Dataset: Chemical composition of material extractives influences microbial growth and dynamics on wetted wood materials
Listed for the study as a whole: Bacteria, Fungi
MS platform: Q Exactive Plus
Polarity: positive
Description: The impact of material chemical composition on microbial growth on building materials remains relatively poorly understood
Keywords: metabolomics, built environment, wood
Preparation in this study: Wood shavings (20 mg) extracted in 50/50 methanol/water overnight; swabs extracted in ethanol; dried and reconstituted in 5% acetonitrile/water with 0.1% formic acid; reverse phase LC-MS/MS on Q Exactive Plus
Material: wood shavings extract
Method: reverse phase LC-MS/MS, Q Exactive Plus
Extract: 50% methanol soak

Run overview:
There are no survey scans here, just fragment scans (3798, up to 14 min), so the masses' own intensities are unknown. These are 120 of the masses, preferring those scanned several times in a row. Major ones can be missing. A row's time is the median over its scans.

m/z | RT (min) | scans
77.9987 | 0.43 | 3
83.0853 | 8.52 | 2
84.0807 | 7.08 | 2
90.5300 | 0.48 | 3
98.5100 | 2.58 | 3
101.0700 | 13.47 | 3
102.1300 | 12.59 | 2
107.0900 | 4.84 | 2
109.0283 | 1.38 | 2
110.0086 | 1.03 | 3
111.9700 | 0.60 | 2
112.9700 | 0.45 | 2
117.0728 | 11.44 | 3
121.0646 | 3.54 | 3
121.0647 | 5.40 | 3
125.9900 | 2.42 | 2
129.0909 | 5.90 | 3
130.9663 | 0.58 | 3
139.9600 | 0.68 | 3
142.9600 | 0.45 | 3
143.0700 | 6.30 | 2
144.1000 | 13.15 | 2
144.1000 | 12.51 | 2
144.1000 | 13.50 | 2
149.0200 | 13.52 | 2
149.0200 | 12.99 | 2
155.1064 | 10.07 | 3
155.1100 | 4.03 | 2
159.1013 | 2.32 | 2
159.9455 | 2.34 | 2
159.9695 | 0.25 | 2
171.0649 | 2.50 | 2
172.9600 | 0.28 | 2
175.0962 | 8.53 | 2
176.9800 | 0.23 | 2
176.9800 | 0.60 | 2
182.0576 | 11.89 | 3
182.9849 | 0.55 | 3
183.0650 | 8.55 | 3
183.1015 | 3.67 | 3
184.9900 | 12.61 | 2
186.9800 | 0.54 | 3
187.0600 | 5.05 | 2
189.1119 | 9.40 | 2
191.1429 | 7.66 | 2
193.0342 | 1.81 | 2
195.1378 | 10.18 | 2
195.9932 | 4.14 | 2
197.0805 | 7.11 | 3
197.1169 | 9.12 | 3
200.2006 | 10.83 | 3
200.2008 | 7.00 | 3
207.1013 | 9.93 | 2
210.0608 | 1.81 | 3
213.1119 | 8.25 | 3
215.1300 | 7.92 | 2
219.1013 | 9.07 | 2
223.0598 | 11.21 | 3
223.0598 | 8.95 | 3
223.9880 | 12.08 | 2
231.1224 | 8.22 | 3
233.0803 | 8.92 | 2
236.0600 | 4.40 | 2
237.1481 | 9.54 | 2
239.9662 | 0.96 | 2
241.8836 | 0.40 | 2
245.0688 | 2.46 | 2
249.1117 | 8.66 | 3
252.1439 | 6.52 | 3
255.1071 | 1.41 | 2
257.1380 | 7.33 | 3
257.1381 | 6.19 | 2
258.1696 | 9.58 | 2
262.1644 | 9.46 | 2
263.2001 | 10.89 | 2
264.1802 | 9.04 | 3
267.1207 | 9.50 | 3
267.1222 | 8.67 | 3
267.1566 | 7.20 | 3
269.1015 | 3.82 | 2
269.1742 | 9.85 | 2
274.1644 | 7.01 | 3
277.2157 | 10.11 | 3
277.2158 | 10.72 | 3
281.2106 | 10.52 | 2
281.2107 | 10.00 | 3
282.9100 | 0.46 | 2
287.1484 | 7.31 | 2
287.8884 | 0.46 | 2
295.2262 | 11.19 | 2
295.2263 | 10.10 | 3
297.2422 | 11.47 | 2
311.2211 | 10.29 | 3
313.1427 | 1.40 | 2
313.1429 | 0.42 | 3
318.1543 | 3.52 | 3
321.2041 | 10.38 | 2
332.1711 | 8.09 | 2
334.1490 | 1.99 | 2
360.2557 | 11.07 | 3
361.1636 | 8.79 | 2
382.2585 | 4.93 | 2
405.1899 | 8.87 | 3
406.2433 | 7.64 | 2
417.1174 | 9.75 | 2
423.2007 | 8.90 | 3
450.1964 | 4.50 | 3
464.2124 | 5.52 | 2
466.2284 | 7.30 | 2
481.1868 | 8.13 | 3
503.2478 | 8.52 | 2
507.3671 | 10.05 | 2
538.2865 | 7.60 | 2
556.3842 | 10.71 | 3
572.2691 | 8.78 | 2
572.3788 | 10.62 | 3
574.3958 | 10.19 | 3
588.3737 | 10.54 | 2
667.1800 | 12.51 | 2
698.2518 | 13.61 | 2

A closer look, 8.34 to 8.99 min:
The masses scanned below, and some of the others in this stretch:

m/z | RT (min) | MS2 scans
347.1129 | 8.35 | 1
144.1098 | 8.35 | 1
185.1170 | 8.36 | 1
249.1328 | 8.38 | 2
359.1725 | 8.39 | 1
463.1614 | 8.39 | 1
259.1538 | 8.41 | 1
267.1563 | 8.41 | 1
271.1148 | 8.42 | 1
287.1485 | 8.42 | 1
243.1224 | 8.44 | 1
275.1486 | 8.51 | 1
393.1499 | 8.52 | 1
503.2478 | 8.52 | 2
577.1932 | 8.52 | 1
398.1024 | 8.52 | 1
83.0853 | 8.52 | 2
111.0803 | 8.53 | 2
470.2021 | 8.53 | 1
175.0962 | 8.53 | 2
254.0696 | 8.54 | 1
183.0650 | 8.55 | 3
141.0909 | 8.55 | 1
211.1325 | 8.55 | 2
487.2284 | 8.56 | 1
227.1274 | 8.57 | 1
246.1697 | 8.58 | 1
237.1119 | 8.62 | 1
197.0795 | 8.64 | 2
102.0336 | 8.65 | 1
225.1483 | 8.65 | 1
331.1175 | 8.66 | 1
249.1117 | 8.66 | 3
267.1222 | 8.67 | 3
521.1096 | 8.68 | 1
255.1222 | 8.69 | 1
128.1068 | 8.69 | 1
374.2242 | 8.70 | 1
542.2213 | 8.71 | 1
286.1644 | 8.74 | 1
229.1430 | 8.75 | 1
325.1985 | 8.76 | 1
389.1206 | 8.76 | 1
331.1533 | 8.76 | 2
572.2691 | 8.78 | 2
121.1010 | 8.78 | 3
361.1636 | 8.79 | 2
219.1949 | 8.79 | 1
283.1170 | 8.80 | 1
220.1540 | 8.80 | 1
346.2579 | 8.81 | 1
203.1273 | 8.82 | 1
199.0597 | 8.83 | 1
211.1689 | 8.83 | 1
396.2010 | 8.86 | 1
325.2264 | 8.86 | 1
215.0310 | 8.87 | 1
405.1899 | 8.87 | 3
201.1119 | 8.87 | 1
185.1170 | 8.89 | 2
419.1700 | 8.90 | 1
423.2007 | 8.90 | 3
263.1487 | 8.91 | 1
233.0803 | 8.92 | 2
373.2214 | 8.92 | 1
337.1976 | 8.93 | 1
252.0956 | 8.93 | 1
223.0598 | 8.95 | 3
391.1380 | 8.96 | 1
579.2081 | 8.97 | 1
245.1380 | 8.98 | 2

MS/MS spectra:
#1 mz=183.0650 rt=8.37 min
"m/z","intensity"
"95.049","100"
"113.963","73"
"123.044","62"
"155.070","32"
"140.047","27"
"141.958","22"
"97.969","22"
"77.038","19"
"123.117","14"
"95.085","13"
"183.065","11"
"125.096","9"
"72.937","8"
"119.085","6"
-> Ion C9H11O4+, likely [M+H]+ of C9H10O4; structure open. (p = 0.98).
Candidates for C9H10O4 [M+H]+, with the chance of each:
Syringaldehyde, COc1cc(C=O)cc(OC)c1O: 0.19
something else: 0.81
Peak formulas, by exact mass:
183.065: C9H11O4+ (precursor)
155.070: C8H11O3+ (loss of CO)
140.047: C7H8O3+•
123.044: C7H7O2+ (loss of C2H4O2)
95.085: C7H11+ (loss of C2O4)
95.049: C6H7O+ (loss of C3H4O3)
77.038: C6H5+ (loss of C3H6O4)

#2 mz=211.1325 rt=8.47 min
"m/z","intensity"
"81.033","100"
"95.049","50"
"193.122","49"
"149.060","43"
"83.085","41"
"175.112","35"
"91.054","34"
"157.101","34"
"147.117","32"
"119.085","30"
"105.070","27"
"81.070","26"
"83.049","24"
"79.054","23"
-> The ion is C12H19O3+. (p = 1.00).
Peak formulas, by exact mass:
193.122: C12H17O2+ (loss of H2O)
175.112: C12H15O+ (loss of 2 H2O)
157.101: C12H13+ (loss of 3 H2O)
149.060: C9H9O2+
147.117: C11H15+ (loss of CH2O2 + H2O)
119.085: C9H11+ (loss of C3H8O3)
105.070: C8H9+ (loss of C4H10O3)
95.049: C6H7O+ (loss of C6H12O2)
91.054: C7H7+ (loss of C5H12O3)
83.085: C6H11+ (loss of C6H8O3)
83.049: C5H7O+ (loss of C7H12O2)
81.070: C6H9+ (loss of C6H10O3)
81.033: C5H5O+ (loss of C7H14O2)
79.054: C6H7+ (loss of C6H12O3)

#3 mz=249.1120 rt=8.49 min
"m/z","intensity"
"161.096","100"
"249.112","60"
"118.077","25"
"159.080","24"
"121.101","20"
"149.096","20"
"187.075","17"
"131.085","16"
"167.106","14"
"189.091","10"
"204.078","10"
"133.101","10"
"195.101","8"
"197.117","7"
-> The ion is C14H17O4+. (p = 0.99).
Peak formulas, by exact mass:
249.112: C14H17O4+ (precursor)
204.078: C12H12O3+•
195.101: C11H15O3+ (loss of C3H2O)
189.091: C12H13O2+ (loss of C2H4O2)
187.075: C12H11O2+ (loss of C2H6O2)
167.106: C10H15O2+ (loss of C4H2O2)
161.096: C11H13O+ (loss of C3H4O3)
159.080: C11H11O+ (loss of C3H6O3)
149.096: C10H13O+ (loss of C4H4O3)
133.101: C10H13+ (loss of C4H4O4)
131.085: C10H11+ (loss of C4H6O4)
121.101: C9H13+ (loss of C5H4O4)
118.077: C9H10+•

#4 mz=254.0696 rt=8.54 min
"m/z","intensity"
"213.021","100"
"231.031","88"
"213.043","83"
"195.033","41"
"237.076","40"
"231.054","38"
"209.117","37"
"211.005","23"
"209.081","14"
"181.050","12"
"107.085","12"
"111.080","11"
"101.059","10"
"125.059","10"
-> Small ions: 125.059 C7H9O2+, 111.080 C7H11O+, 107.085 C8H11+. Formula: undetermined. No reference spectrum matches.

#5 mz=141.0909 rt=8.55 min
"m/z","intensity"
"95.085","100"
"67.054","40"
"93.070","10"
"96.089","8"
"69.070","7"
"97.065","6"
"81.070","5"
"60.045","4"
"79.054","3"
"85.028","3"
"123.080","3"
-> The ion is C8H13O2+. (p = 1.00).
Candidates, with the chance of each:
5-Oxooctanoic acid, CCCC(=O)CCCC(=O)O as [M+H-H2O]+: 0.09
4-methyl-5-propyl-3H-furan-2-one, CCCC1=C(C)CC(=O)O1 as [M+H]+: 0.04
2,2,4,4-Tetramethylcyclobutanedione, CC1(C)C(=O)C(C)(C)C1=O as [M+H]+: 0.04
something else: 0.83
Peak formulas, by exact mass:
97.065: C6H9O+ (loss of C2H4O)
95.085: C7H11+ (loss of CH2O2)
93.070: C7H9+ (loss of CH4O2)
81.070: C6H9+ (loss of C2H4O2)
69.070: C5H9+ (loss of C3H4O2)
67.054: C5H7+ (loss of C3H6O2)

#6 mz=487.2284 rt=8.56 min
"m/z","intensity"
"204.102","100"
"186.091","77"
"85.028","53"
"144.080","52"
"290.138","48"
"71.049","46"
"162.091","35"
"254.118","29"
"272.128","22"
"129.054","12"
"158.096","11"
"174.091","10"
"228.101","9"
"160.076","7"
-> Ion formula probably C22H35N2O10+. (p = 0.51).
Peak formulas, by exact mass:
290.138: C16H20NO4+ (loss of C6H15NO6)
254.118: C16H16NO2+
228.101: C14H14NO2+
204.102: C12H14NO2+
186.091: C12H12NO+
174.091: C11H12NO+
162.091: C10H12NO+
160.076: C10H10NO+
158.096: C11H12N+
144.080: C10H10N+
129.054: C6H9O3+
85.028: C4H5O2+
71.049: C4H7O+

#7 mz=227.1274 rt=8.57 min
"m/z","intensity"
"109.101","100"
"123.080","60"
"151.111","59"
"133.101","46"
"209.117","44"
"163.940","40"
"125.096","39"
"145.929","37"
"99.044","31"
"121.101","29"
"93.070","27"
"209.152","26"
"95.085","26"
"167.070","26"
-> The ion is C12H19O4+. (p = 0.99).
Peak formulas, by exact mass:
209.117: C12H17O3+ (loss of H2O)
167.070: C9H11O3+ (loss of C3H8O)
151.111: C10H15O+ (loss of C2H4O3)
133.101: C10H13+ (loss of C2H6O4)
125.096: C8H13O+ (loss of C4H6O3)
123.080: C8H11O+ (loss of C4H8O3)
121.101: C9H13+ (loss of C3H6O4)
109.101: C8H13+ (loss of C4H6O4)
99.044: C5H7O2+ (loss of C7H12O2)
95.085: C7H11+ (loss of C5H8O4)
93.070: C7H9+ (loss of C5H10O4)

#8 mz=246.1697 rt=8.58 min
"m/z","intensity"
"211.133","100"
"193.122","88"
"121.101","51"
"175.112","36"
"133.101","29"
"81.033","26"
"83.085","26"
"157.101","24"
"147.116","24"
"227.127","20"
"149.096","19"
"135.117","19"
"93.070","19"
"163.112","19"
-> Ion C12H24NO4+, likely [M+NH4]+ of C12H20O4; structure open. (p = 0.99).
Peak formulas, by exact mass:
211.133: C12H19O3+ (loss of H2O + NH3)
193.122: C12H17O2+ (loss of 2 H2O + NH3)
175.112: C12H15O+
163.112: C11H15O+
157.101: C12H13+
149.096: C10H13O+
147.116: C11H15+
135.117: C10H15+
133.101: C10H13+
121.101: C9H13+
93.070: C7H9+
83.085: C6H11+ (loss of C6H13NO4)
81.033: C5H5O+

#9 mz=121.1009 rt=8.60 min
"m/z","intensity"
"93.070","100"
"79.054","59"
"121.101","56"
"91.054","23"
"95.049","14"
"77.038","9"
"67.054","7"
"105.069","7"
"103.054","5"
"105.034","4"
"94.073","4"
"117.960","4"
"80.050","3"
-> The ion is C9H13+. May be an in-source fragment. (p = 1.00).
Peak formulas, by exact mass:
121.101: C9H13+ (precursor)
105.069: C8H9+ (loss of CH4)
93.070: C7H9+ (loss of C2H4)
91.054: C7H7+ (loss of C2H6)
79.054: C6H7+ (loss of C3H6)
77.038: C6H5+ (loss of C3H8)
67.054: C5H7+ (loss of C4H6)

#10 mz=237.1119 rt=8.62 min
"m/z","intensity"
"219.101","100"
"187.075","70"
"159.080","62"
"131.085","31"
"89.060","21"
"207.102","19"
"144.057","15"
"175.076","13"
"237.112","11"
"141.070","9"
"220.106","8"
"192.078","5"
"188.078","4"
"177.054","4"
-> Ion C13H17O4+, likely [M+H]+ of C13H16O4; structure open. (p = 0.81).
Peak formulas, by exact mass:
237.112: C13H17O4+ (precursor)
219.101: C13H15O3+ (loss of H2O)
207.102: C12H15O3+ (loss of CH2O)
187.075: C12H11O2+
177.054: C10H9O3+ (loss of C3H8O)
175.076: C11H11O2+ (loss of C2H6O2)
159.080: C11H11O+ (loss of C2H6O3)
144.057: C10H8O+•
141.070: C11H9+
131.085: C10H11+ (loss of C3H6O4)
89.060: C4H9O2+ (loss of C9H8O2)

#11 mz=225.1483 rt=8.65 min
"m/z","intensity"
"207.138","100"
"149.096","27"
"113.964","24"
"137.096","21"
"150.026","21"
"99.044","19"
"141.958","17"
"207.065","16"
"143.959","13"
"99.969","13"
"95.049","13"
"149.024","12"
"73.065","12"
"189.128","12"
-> The ion is C13H21O3+. (p = 0.99).
Candidates for C13H20O3 [M+H]+, with the chance of each:
Annuionone A, CC(=O)CCC1C2(C)COC1(C)CC(=O)C2: 0.11
something else: 0.89
Peak formulas, by exact mass:
207.138: C13H19O2+ (loss of H2O)
189.128: C13H17O+ (loss of 2 H2O)
149.096: C10H13O+ (loss of C3H8O2)
137.096: C9H13O+ (loss of C4H8O2)
99.044: C5H7O2+ (loss of C8H14O)
95.049: C6H7O+ (loss of C7H14O2)
73.065: C4H9O+ (loss of C9H12O2)

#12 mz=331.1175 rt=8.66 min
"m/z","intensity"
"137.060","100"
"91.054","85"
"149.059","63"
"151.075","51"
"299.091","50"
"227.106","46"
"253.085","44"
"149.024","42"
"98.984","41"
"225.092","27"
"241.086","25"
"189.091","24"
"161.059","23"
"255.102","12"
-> Ion C18H19O6+, likely [M+H]+ of C18H18O6; structure open. (p = 0.85).
Peak formulas, by exact mass:
299.091: C17H15O5+ (loss of CH4O)
255.102: C16H15O3+ (loss of C2H4O3)
253.085: C16H13O3+ (loss of C2H6O3)
241.086: C15H13O3+ (loss of C3H6O3)
227.106: C15H15O2+ (loss of C3H4O4)
225.092: C15H13O2+ (loss of C3H6O4)
189.091: C12H13O2+ (loss of C6H6O4)
161.059: C10H9O2+ (loss of C8H10O4)
151.075: C9H11O2+ (loss of C9H8O4)
149.059: C9H9O2+ (loss of C9H10O4)
149.024: C8H5O3+ (loss of C10H14O3)
137.060: C8H9O2+ (loss of C10H10O4)
91.054: C7H7+

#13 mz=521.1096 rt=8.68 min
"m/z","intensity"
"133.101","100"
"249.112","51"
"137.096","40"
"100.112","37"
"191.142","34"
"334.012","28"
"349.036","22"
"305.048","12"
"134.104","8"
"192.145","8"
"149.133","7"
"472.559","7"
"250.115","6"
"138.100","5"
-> Small ions: 149.133 C11H17+, 137.096 C9H13O+, 133.101 C10H13+, 100.112 C6H14N+. Formula: undetermined. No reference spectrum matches.

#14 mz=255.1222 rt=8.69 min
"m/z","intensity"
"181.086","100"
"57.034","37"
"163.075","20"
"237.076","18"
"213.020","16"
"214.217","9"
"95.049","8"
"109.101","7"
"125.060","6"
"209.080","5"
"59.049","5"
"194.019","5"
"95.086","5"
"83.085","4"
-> Ion formula probably C13H19O5+. (p = 0.81).
Peak formulas, by exact mass:
209.080: C11H13O4+ (loss of C2H6O)
181.086: C10H13O3+ (loss of C3H6O2)
163.075: C10H11O2+ (loss of C3H8O3)
125.060: C7H9O2+ (loss of C6H10O3)
109.101: C8H13+ (loss of C5H6O5)
95.086: C7H11+ (loss of C6H8O5)
95.049: C6H7O+ (loss of C7H12O4)
83.085: C6H11+ (loss of C7H8O5)
59.049: C3H7O+ (loss of C10H12O4)
57.034: C3H5O+ (loss of C10H14O4)

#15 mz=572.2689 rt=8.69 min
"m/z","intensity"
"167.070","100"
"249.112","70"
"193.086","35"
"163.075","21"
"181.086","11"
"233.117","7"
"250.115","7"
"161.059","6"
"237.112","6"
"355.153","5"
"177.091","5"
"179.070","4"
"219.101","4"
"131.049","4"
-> Ion C27H42NO12+, likely [M+NH4]+ of C27H38O12; structure open. (p = 0.99).
Candidates for C27H38O12 [M+NH4]+, with the chance of each:
Ssioriside, COc1cc(CC(CO)C(COC2OCC(O)C(O)C2O)Cc2cc(OC)c(O)c(OC)c2)cc(OC)c1O: 0.44
something else: 0.56
Peak formulas, by exact mass:
249.112: C14H17O4+
237.112: C13H17O4+
233.117: C14H17O3+
193.086: C11H13O3+
181.086: C10H13O3+
179.070: C10H11O3+
177.091: C11H13O2+
167.070: C9H11O3+
163.075: C10H11O2+
161.059: C10H9O2+

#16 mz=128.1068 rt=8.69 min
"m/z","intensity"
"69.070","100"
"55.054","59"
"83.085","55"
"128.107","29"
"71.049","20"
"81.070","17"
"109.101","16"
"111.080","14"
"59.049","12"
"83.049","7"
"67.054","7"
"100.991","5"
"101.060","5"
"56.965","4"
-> The ion is C7H14NO+. (p = 0.99).
Peak formulas, by exact mass:
128.107: C7H14NO+ (precursor)
111.080: C7H11O+ (loss of NH3)
83.085: C6H11+ (loss of CH3NO)
83.049: C5H7O+ (loss of C2H7N)
81.070: C6H9+ (loss of CH5NO)
71.049: C4H7O+ (loss of C3H7N)
69.070: C5H9+ (loss of C2H5NO)
67.054: C5H7+ (loss of C2H7NO)
59.049: C3H7O+ (loss of C4H7N)
55.054: C4H7+ (loss of C3H7NO)

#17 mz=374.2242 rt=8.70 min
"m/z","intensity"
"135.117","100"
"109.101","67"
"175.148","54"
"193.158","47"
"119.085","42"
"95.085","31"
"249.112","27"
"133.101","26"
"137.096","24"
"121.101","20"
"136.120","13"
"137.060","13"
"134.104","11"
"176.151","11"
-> Small ions: 135.117 C10H15+, 133.101 C10H13+, 121.101 C9H13+, 119.085 C9H11+, 109.101 C8H13+, 95.085 C7H11+. Formula: undetermined. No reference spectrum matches.

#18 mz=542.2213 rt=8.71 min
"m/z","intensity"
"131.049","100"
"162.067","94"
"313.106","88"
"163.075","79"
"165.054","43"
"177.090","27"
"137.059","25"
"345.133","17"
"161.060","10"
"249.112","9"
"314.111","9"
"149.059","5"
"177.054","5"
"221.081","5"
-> [M+NH4]+ of C25H32O12; a weak lead is COc1cc(C2Oc3cc(CCCO)cc(OC4OC(CO)C(O)C(O)C4O)c3OC2CO)ccc1O or something close to it. (p = 0.51). Likely class: Lignan glycosides.
Candidates for C25H32O12 [M+NH4]+, with the chance of each:
COc1cc(C2Oc3cc(CCCO)cc(OC4OC(CO)C(O)C(O)C4O)c3OC2CO)ccc1O: 0.24
COc1cc(C2Oc3cc(CCCO)cc(O)c3OC2CO)ccc1OC1OC(CO)C(O)C(O)C1O: 0.04
something else: 0.72
Peak formulas, by exact mass:
345.133: C19H21O6+ (loss of C6H15NO6)
249.112: C14H17O4+
221.081: C12H13O4+
177.090: C11H13O2+
177.054: C10H9O3+
165.054: C9H9O3+
163.075: C10H11O2+
162.067: C10H10O2+•
161.060: C10H9O2+
149.059: C9H9O2+
137.059: C8H9O2+
131.049: C9H7O+

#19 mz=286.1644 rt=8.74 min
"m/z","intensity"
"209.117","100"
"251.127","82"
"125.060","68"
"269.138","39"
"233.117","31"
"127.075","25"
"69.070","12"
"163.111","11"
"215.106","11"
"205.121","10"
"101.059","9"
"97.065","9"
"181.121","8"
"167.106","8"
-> Ion C14H24NO5+, likely [M+NH4]+ of C14H20O5; structure open. (p = 0.97).
Candidates for C14H20O5 [M+NH4]+, with the chance of each:
CC1(C2CCC(C3(C)CCC(=O)O3)O2)CCC(=O)O1: 0.47
something else: 0.53
Peak formulas, by exact mass:
269.138: C14H21O5+ (loss of NH3)
251.127: C14H19O4+ (loss of H2O + NH3)
233.117: C14H17O3+ (loss of 2 H2O + NH3)
215.106: C14H15O2+
209.117: C12H17O3+ (loss of C2H7NO2)
205.121: C13H17O2+
181.121: C11H17O2+ (loss of C3H7NO3)
167.106: C10H15O2+ (loss of C4H9NO3)
163.111: C11H15O+ (loss of C3H9NO4)
127.075: C7H11O2+ (loss of C7H13NO3)
125.060: C7H9O2+ (loss of C7H15NO3)
101.059: C5H9O2+ (loss of C9H15NO3)
97.065: C6H9O+ (loss of C8H15NO4)
69.070: C5H9+

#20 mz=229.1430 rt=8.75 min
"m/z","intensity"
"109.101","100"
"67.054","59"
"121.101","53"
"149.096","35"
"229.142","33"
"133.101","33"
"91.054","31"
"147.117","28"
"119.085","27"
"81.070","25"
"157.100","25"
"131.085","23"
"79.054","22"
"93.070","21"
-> Ion C12H21O4+, likely [M+H]+ of C12H20O4; structure open. (p = 0.88).
Peak formulas, by exact mass:
229.142: C12H21O4+ (precursor)
157.100: C12H13+
149.096: C10H13O+
147.117: C11H15+
133.101: C10H13+
131.085: C10H11+
121.101: C9H13+ (loss of C3H8O4)
119.085: C9H11+
109.101: C8H13+ (loss of C4H8O4)
93.070: C7H9+ (loss of C5H12O4)
91.054: C7H7+
81.070: C6H9+ (loss of C6H12O4)
79.054: C6H7+ (loss of C6H14O4)
67.054: C5H7+ (loss of C7H14O4)

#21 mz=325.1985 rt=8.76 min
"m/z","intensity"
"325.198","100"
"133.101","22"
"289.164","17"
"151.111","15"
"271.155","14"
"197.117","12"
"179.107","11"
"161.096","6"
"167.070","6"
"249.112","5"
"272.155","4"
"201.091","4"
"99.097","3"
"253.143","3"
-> Small ions: 133.101 C10H13+. Formula: undetermined. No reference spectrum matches.

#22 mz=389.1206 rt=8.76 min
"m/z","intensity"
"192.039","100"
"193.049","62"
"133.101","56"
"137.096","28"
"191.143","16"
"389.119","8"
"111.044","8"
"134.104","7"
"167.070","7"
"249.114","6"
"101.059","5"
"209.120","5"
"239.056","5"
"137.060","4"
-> Small ions: 137.096 C9H13O+, 133.101 C10H13+, 111.044 C6H7O2+. Formula: undetermined. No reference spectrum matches.

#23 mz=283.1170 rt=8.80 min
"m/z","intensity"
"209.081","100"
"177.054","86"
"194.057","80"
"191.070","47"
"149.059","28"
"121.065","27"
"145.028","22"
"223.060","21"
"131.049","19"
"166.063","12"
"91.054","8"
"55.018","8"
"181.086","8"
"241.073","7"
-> Ion C14H19O6+, likely [M+H]+ of C14H18O6; structure open. (p = 0.94).
Peak formulas, by exact mass:
223.060: C11H11O5+ (loss of C3H8O)
209.081: C11H13O4+ (loss of C3H6O2)
194.057: C10H10O4+•
191.070: C11H11O3+ (loss of C3H8O3)
181.086: C10H13O3+ (loss of C4H6O3)
177.054: C10H9O3+ (loss of C4H10O3)
166.063: C9H10O3+•
149.059: C9H9O2+ (loss of C5H10O4)
145.028: C9H5O2+
131.049: C9H7O+ (loss of C5H12O5)
121.065: C8H9O+ (loss of C6H10O5)
91.054: C7H7+ (loss of C7H12O6)
55.018: C3H3O+

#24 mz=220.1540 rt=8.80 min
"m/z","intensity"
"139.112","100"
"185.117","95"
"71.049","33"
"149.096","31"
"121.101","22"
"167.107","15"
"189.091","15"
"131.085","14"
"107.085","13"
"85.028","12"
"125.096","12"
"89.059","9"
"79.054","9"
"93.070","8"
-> Ion C10H22NO4+, likely [M+NH4]+ of C10H18O4; structure open. (p = 0.98).
Peak formulas, by exact mass:
185.117: C10H17O3+ (loss of H2O + NH3)
167.107: C10H15O2+ (loss of 2 H2O + NH3)
149.096: C10H13O+
139.112: C9H15O+
131.085: C10H11+
125.096: C8H13O+
121.101: C9H13+
107.085: C8H11+
93.070: C7H9+
89.059: C4H9O2+ (loss of C6H13NO2)
85.028: C4H5O2+
79.054: C6H7+
71.049: C4H7O+ (loss of C6H15NO3)

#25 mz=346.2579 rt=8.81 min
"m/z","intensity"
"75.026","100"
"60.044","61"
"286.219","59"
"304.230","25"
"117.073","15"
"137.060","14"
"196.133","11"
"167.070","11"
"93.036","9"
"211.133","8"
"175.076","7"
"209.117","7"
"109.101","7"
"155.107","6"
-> Small ions: 155.107 C9H15O2+, 109.101 C8H13+, 60.044 C2H6NO+. Formula: undetermined. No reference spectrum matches.

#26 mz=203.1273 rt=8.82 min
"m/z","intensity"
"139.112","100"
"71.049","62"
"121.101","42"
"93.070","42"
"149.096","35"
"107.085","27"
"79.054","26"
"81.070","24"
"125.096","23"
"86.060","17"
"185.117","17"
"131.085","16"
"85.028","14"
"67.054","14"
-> Elutes with scan 24, and the two masses fit one molecule, C10H18O4, as [M+NH4]+ there and [M+H]+ here. The ion is then C10H19O4+.
Peak formulas, by exact mass:
185.117: C10H17O3+ (loss of H2O)
149.096: C10H13O+ (loss of 3 H2O)
139.112: C9H15O+ (loss of CH2O2 + H2O)
131.085: C10H11+
125.096: C8H13O+ (loss of C2H6O3)
121.101: C9H13+
107.085: C8H11+
93.070: C7H9+
85.028: C4H5O2+ (loss of C6H14O2)
81.070: C6H9+ (loss of C4H10O4)
79.054: C6H7+
71.049: C4H7O+ (loss of C6H12O3)
67.054: C5H7+ (loss of C5H12O4)

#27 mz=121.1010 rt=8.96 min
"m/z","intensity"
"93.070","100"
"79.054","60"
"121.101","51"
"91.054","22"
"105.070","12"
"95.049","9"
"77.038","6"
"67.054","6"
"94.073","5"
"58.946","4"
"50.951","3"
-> The ion is C9H13+. (p = 1.00).
Peak formulas, by exact mass:
121.101: C9H13+ (precursor)
105.070: C8H9+ (loss of CH4)
93.070: C7H9+ (loss of C2H4)
91.054: C7H7+ (loss of C2H6)
79.054: C6H7+ (loss of C3H6)
77.038: C6H5+ (loss of C3H8)
67.054: C5H7+ (loss of C4H6)

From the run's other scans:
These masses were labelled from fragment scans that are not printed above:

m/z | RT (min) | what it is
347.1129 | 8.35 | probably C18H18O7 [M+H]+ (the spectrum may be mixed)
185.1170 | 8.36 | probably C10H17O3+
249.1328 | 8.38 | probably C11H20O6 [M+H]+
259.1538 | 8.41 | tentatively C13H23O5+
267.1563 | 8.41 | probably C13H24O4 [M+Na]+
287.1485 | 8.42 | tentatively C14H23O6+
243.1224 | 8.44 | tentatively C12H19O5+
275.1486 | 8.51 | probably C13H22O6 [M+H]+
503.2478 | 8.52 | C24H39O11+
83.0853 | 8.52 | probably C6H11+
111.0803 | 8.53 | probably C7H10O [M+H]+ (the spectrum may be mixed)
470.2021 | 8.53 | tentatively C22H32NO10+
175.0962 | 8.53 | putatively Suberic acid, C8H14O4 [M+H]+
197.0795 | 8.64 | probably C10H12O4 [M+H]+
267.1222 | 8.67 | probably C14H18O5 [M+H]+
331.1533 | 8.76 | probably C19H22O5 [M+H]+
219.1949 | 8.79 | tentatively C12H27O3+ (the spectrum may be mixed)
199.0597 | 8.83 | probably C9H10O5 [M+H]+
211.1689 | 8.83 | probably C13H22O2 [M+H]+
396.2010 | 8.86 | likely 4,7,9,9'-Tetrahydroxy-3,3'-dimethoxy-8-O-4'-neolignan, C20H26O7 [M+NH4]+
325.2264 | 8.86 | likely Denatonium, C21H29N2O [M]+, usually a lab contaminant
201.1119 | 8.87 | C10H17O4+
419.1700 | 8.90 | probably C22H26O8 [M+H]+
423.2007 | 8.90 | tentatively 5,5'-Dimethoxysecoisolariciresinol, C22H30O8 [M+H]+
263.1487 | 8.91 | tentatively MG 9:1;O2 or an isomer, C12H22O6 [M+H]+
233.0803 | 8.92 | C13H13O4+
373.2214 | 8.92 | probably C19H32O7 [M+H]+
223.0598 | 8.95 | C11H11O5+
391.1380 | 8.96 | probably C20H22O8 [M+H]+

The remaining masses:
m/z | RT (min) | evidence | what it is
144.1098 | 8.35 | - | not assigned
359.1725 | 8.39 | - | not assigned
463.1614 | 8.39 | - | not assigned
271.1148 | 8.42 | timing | probably [M+Na]+ of the molecule that gives 249.1328 (C11H20O6)
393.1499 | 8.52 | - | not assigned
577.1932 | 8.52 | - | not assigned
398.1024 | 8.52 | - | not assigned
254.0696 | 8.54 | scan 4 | not assigned
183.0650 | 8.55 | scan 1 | probably C9H10O4 [M+H]+
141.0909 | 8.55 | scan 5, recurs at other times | C8H13O2+ (perhaps background, or a peak's tail)
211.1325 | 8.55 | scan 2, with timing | probably [M+H-H2O]+ of the molecule that gives 246.1697 (C12H20O4)
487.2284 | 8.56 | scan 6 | tentatively C22H35N2O10+
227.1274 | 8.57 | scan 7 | C12H19O4+
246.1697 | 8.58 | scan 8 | probably C12H20O4 [M+NH4]+
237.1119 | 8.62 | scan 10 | probably C13H16O4 [M+H]+
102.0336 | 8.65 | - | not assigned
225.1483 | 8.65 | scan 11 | C13H21O3+
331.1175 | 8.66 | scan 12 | probably C18H18O6 [M+H]+
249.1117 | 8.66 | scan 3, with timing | probably [M+H-H2O]+ of the molecule that gives 267.1222 (C14H18O5)
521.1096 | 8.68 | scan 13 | not assigned
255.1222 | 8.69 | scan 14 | tentatively C13H19O5+
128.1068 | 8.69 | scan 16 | C7H14NO+
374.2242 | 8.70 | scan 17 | not assigned
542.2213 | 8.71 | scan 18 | tentatively COc1cc(C2Oc3cc(CCCO)cc(OC4OC(CO)C(O)C(O)C4O)c3OC2CO)ccc1O or an isomer, C25H32O12 [M+NH4]+
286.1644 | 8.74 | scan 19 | probably C14H20O5 [M+NH4]+
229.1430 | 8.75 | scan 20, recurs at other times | probably C12H20O4 [M+H]+ (perhaps background, or a peak's tail)
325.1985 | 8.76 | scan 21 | not assigned
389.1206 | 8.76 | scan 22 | not assigned
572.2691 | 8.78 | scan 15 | probably C27H38O12 [M+NH4]+
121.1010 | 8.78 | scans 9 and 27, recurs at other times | C9H13+ (perhaps background, or a peak's tail)
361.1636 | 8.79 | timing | probably [M+H-H2O]+ of the molecule that gives 396.2010 (C20H26O7)
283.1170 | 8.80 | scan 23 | probably C14H18O6 [M+H]+
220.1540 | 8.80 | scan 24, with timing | probably [M+NH4]+ of the molecule that gives 203.1273 (C10H18O4)
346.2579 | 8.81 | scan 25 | not assigned
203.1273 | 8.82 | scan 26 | probably C10H18O4 [M+H]+
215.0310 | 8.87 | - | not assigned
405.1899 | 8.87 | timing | probably [M+H-H2O]+ of the molecule that gives 423.2007 (tentatively 5,5'-Dimethoxysecoisolariciresinol)
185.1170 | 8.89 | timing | probably [M+H-H2O]+ of the molecule that gives 203.1273 (C10H18O4)
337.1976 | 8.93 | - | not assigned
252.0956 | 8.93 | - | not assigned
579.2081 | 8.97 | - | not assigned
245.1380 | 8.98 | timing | probably [M+H-H2O]+ of the molecule that gives 263.1487 (tentatively MG 9:1;O2 or an isomer)

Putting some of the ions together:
- At 8.38 min, 2 masses probably come from one molecule, C11H20O6: 249.1328 [M+H]+ and 271.1148 [M+Na]+.
- At 8.58 min, 2 masses probably come from one molecule, C12H20O4: 246.1697 [M+NH4]+ and 211.1325 [M+H-H2O]+.
- At 8.67 min, 2 masses probably come from one molecule, C14H18O5: 267.1222 [M+H]+ and 249.1117 [M+H-H2O]+.
- At 8.82 min, 3 masses probably come from one molecule, C10H18O4: 203.1273 [M+H]+, 220.1540 [M+NH4]+ and 185.1170 [M+H-H2O]+.
- At 8.86 min, 2 masses probably come from one molecule, likely 4,7,9,9'-Tetrahydroxy-3,3'-dimethoxy-8-O-4'-neolignan (C20H26O7): 396.2010 [M+NH4]+ and 361.1636 [M+H-H2O]+.
- At 8.90 min, 2 masses probably come from one molecule, tentatively 5,5'-Dimethoxysecoisolariciresinol (C22H30O8): 423.2007 [M+H]+ and 405.1899 [M+H-H2O]+.
- At 8.91 min, 2 masses probably come from one molecule, tentatively MG 9:1;O2 or an isomer (C12H22O6): 263.1487 [M+H]+ and 245.1380 [M+H-H2O]+.